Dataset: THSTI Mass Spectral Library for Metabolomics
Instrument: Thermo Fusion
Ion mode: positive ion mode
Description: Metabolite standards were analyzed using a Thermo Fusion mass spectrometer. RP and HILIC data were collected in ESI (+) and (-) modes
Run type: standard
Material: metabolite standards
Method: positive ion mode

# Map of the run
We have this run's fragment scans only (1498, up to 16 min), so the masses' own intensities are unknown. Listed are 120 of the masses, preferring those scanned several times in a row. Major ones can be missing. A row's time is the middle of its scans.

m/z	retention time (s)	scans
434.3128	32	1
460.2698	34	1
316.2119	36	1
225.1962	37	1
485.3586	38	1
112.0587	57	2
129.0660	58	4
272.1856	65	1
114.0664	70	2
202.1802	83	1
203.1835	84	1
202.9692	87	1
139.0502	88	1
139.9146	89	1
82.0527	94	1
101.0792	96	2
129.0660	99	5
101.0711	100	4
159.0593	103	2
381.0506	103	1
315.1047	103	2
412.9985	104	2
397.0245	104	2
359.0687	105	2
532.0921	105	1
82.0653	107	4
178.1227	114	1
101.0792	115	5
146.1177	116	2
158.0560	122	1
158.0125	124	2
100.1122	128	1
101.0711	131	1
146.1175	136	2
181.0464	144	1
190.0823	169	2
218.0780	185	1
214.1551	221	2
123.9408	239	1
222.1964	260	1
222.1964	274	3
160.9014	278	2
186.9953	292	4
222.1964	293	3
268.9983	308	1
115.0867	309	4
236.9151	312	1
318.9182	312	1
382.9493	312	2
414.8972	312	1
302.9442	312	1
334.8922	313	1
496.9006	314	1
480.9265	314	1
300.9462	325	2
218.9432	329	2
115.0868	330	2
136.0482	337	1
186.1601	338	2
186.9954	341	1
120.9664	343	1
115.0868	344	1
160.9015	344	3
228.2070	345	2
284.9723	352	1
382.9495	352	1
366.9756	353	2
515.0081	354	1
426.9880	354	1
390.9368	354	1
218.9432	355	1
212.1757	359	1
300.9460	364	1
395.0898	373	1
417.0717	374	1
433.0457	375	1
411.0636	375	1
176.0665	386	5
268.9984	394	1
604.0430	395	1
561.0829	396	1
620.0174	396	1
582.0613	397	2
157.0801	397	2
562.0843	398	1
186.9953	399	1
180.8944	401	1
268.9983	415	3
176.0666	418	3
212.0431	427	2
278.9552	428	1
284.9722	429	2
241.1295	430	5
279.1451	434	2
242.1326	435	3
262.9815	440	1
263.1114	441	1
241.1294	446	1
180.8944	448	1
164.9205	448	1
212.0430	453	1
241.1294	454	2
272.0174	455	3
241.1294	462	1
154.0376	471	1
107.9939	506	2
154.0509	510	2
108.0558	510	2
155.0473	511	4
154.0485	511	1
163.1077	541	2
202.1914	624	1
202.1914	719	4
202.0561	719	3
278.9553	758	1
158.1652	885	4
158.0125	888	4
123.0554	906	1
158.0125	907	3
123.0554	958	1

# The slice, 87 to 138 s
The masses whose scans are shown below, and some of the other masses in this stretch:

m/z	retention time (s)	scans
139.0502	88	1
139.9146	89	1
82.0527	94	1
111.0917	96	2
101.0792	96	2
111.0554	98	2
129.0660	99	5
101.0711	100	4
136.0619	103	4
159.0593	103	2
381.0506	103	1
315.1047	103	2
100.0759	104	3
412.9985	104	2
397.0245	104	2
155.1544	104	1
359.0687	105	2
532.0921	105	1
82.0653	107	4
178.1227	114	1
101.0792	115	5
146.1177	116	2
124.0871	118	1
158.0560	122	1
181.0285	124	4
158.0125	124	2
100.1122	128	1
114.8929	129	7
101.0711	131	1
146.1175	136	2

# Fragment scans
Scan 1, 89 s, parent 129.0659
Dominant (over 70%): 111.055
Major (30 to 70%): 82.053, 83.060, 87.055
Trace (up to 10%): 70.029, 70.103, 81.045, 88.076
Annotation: Ion C5H9N2O2+, likely [M+H]+ of C5H8N2O2; structure open.
Candidates for C5H8N2O2 [M+H]+, with the chance of each:
- 2-(1H-imidazol-5-yl)ethane-1,1-diol, OC(O)Cc1cnc[nH]1: 48%
- 1-(1H-imidazol-5-yl)ethane-1,2-diol, OCC(O)c1cnc[nH]1: 16%
- [4-(hydroxymethyl)-1H-imidazol-5-yl]methanol, OCc1nc[nH]c1CO: 4%
- none of these: 32%
Fragment ions:
- 70.029 C3H4NO+ (loss of C2H5NO)
- 81.045 C4H5N2+ (loss of CH4O2)
- 83.060 C4H7N2+ (loss of CH2O2)
- 87.055 C3H7N2O+ (loss of C2H2O)
- 111.055 C5H7N2O+ (loss of H2O)

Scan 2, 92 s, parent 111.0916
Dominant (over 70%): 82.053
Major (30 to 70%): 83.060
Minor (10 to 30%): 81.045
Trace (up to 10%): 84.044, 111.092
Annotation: Ion formula C6H11N2+; adduct and structure open.
Fragment ions:
- 81.045 C4H5N2+ (loss of C2H6)
- 83.060 C4H7N2+ (loss of C2H4)
- 111.092 C6H11N2+ precursor

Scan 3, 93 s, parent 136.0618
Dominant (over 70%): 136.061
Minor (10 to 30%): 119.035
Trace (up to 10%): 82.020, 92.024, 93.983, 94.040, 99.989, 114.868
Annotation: Ion formula C5H6N5+; adduct and structure open. Likely class: Imidazopyrimidines.
Fragment ions:
- 92.024 C4H2N3+ (loss of CH4N2)
- 94.040 C4H4N3+ (loss of CH2N2)
- 119.035 C5H3N4+ (loss of NH3)
- 136.061 C5H6N5+ precursor

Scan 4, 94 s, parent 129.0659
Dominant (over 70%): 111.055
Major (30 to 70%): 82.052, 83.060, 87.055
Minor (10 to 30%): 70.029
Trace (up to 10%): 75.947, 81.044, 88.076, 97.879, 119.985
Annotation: Ion C5H9N2O2+, likely [M+H]+ of C5H8N2O2; structure open.
Candidates for C5H8N2O2 [M+H]+, with the chance of each:
- 2-(1H-imidazol-5-yl)ethane-1,1-diol, OC(O)Cc1cnc[nH]1: 23%
- 2-(1H-imidazol-2-yl)ethane-1,1-diol, OC(O)Cc1ncc[nH]1: 12%
- 1-(1H-imidazol-2-yl)ethane-1,2-diol, OCC(O)c1ncc[nH]1: 6%
- none of these: 59%
Fragment ions:
- 70.029 C3H4NO+ (loss of C2H5NO)
- 81.044 C4H5N2+ (loss of CH4O2)
- 83.060 C4H7N2+ (loss of CH2O2)
- 87.055 C3H7N2O+ (loss of C2H2O)
- 111.055 C5H7N2O+ (loss of H2O)

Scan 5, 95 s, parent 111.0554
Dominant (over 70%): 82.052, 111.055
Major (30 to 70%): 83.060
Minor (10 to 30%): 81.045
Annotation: Ion C5H7N2O+, likely [M+H]+ of C5H6N2O; structure open. Likely class: Azoles.
Candidates for C5H6N2O [M+H]+, with the chance of each:
- Imidazole-4-acetaldehyde, O=CCc1c[nH]cn1: 54%
- none of these: 46%
Fragment ions:
- 81.045 C4H5N2+ (loss of CH2O)
- 83.060 C4H7N2+ (loss of CO)
- 111.055 C5H7N2O+ precursor

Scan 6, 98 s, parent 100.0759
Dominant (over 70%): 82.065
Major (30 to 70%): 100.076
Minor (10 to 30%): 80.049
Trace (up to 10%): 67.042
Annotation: Ion formula C5H10NO+; adduct and structure open.
Candidates for C5H9NO [M+H]+, with the chance of each:
- 2,3,4,5-tetrahydropyridin-3-ol, OC1CCC=NC1: 14%
- 2-(prop-2-ynylamino)ethanol, C#CCNCCO: 5%
- 3,4-dihydro-2H-pyrrol-2-ylmethanol, OCC1CCC=N1: 3%
- none of these: 78%
Fragment ions:
- 82.065 C5H8N+ (loss of H2O)
- 100.076 C5H10NO+ precursor

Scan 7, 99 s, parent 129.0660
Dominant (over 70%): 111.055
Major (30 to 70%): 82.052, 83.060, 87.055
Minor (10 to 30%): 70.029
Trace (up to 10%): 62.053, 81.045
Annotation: Ion C5H9N2O2+, likely [M+H]+ of C5H8N2O2; structure open. Likely class: Azoles.
Candidates for C5H8N2O2 [M+H]+, with the chance of each:
- 2-(1H-imidazol-5-yl)ethane-1,1-diol, OC(O)Cc1cnc[nH]1: 48%
- 1-(1H-imidazol-5-yl)ethane-1,2-diol, OCC(O)c1cnc[nH]1: 16%
- [4-(hydroxymethyl)-1H-imidazol-5-yl]methanol, OCc1nc[nH]c1CO: 4%
- none of these: 32%
Fragment ions:
- 70.029 C3H4NO+ (loss of C2H5NO)
- 81.045 C4H5N2+ (loss of CH4O2)
- 83.060 C4H7N2+ (loss of CH2O2)
- 87.055 C3H7N2O+ (loss of C2H2O)
- 111.055 C5H7N2O+ (loss of H2O)

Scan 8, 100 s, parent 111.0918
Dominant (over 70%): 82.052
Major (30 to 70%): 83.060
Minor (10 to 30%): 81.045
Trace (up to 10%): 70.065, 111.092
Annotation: Ion formula C6H11N2+; adduct and structure open.
Fragment ions:
- 81.045 C4H5N2+ (loss of C2H6)
- 83.060 C4H7N2+ (loss of C2H4)
- 111.092 C6H11N2+ precursor

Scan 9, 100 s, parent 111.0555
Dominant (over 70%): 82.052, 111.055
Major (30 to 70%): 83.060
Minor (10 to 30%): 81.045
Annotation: Ion C5H7N2O+, likely [M+H]+ of C5H6N2O; structure open. Likely class: Azoles.
Candidates for C5H6N2O [M+H]+, with the chance of each:
- Imidazole-4-acetaldehyde, O=CCc1c[nH]cn1: 54%
- none of these: 46%
Fragment ions:
- 81.045 C4H5N2+ (loss of CH2O)
- 83.060 C4H7N2+ (loss of CO)
- 111.055 C5H7N2O+ precursor

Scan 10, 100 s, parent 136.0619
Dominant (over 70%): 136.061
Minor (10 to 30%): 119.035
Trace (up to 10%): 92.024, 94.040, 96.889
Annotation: Ion formula C5H6N5+; adduct and structure open.
Fragment ions:
- 92.024 C4H2N3+ (loss of CH4N2)
- 94.040 C4H4N3+ (loss of CH2N2)
- 119.035 C5H3N4+ (loss of NH3)
- 136.061 C5H6N5+ precursor

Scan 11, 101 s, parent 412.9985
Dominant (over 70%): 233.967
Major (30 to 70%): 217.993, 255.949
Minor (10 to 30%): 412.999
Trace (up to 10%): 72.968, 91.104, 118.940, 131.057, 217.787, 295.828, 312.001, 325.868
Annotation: Reads as inorganic or metal-containing ion.

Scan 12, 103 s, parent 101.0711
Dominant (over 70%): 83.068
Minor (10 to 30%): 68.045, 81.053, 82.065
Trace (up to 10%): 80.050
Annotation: No formula scored well. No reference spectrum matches.

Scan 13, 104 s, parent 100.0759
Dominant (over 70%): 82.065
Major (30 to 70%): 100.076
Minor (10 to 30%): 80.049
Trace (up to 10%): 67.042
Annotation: Ion formula C5H10NO+; adduct and structure open.
Candidates for C5H9NO [M+H]+, with the chance of each:
- 2,3,4,5-tetrahydropyridin-3-ol, OC1CCC=NC1: 14%
- 2-(prop-2-ynylamino)ethanol, C#CCNCCO: 5%
- 3,4-dihydro-2H-pyrrol-2-ylmethanol, OCC1CCC=N1: 3%
- none of these: 78%
Fragment ions:
- 82.065 C5H8N+ (loss of H2O)
- 100.076 C5H10NO+ precursor

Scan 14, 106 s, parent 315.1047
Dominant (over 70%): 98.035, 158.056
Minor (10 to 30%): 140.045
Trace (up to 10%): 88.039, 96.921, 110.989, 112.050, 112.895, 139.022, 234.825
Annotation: The ion at 158.056 would be the monomer if this is a proton-bound dimer. Candidate ion formulas, none certain: C10H15N6O6+ 0.53. If right, neutral C10H14N6O6, [M+H]+. Assuming C10H15N6O6+: assigned product ions: 158.056 C5H8N3O3+, 140.045 C5H6N3O2+, 98.035 C3H4N3O+. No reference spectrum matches.

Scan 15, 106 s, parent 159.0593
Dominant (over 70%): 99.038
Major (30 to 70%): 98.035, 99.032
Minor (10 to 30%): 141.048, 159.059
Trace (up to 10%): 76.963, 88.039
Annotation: Neutral losses: H2O to 141.048, C2H4O2 to 99.038. No formula scored well. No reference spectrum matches.

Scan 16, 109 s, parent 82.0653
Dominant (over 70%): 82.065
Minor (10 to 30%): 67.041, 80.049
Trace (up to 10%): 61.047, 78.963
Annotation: Ion C5H8N+, likely [M+H]+ of C5H7N; structure open.

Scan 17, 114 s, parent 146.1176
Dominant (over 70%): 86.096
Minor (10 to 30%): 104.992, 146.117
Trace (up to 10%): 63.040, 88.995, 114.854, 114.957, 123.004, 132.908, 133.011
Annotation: Ion formula C7H16NO2+; adduct and structure open. Likely class: Carboxylic acids and derivatives.
Fragment ions:
- 86.096 C5H12N+ (loss of C2H4O2)
- 146.117 C7H16NO2+ precursor

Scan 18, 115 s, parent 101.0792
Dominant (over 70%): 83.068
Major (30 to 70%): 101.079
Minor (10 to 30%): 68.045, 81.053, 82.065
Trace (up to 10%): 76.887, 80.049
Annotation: Tentative composition C5H10NO+. The selected precursor is its M+1 isotope peak.

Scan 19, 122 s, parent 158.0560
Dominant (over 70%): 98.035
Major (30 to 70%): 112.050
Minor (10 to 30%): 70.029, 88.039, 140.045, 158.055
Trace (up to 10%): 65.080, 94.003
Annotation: Ion formula C5H8N3O3+; adduct and structure open.
Fragment ions:
- 70.029 C3H4NO+ (loss of C2H4N2O2)
- 88.039 C3H6NO2+ (loss of C2H2N2O)
- 94.003 C3N3O+
- 98.035 C3H4N3O+ (loss of C2H4O2)
- 112.050 C4H6N3O+ (loss of CH2O2)
- 140.045 C5H6N3O2+ (loss of H2O)
- 158.055 C5H8N3O3+ precursor

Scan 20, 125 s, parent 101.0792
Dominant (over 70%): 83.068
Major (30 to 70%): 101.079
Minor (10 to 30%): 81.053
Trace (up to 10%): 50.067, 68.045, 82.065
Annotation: Tentative composition C5H10NO+. The selected precursor is its M+1 isotope peak.

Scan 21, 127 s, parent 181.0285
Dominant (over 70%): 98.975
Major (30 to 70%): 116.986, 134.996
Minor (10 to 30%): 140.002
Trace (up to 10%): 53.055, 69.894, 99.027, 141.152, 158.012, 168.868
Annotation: Reads as calcium adduct ion (CaC6H9N2O2+).

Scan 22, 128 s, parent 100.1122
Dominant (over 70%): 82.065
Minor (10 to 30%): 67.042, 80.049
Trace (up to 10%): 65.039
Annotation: Tentative composition C6H14N+. Some main peaks are unassigned, so the spectrum may be mixed.

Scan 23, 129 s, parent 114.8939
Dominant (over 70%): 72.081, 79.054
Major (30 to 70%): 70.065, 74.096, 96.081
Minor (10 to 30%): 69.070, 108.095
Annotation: No formula scored well. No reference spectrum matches.

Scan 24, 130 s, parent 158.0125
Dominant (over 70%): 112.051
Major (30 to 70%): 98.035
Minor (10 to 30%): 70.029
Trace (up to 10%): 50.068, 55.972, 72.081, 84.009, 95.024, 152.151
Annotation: Fragments with one fitting formula: 98.035 C3H4N3O+, 95.024 C4H3N2O+, 70.029 C3H4NO+. No formula scored well. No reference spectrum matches.

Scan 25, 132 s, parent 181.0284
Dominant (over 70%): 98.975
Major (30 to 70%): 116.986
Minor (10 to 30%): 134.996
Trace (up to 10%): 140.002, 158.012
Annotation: Reads as calcium adduct ion (CaC6H9N2O2+).

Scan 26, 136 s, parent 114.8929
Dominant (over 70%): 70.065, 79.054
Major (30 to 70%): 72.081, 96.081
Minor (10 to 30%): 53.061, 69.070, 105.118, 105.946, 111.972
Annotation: No formula scored well. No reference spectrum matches.

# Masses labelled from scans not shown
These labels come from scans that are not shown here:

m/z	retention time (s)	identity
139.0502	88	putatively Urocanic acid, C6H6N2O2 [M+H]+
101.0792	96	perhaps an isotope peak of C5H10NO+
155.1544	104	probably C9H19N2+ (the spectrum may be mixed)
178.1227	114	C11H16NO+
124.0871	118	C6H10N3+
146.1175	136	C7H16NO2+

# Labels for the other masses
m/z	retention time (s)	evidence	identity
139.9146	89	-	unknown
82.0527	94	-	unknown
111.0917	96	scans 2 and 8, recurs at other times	C6H11N2+ (perhaps background, or a peak's tail)
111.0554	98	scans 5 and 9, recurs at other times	probably C5H6N2O [M+H]+ (perhaps background, or a peak's tail)
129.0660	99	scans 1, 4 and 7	probably C5H8N2O2 [M+H]+
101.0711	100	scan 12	unknown
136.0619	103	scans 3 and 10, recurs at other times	C5H6N5+ (perhaps background, or a peak's tail)
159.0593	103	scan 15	unknown
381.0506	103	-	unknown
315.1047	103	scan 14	unknown
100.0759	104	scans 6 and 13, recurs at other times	C5H10NO+ (perhaps background, or a peak's tail)
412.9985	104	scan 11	probably an inorganic or metal-containing ion
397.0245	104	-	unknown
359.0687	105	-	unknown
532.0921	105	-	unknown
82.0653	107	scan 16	probably C5H7N [M+H]+
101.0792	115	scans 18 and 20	perhaps an isotope peak of C5H10NO+
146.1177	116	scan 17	C7H16NO2+
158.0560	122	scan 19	C5H8N3O3+
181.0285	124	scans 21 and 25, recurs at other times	probably a calcium adduct ion (perhaps background, or a peak's tail)
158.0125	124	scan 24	unknown
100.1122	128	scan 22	tentatively C6H14N+ (the spectrum may be mixed)
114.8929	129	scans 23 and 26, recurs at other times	unknown (perhaps background, or a peak's tail)
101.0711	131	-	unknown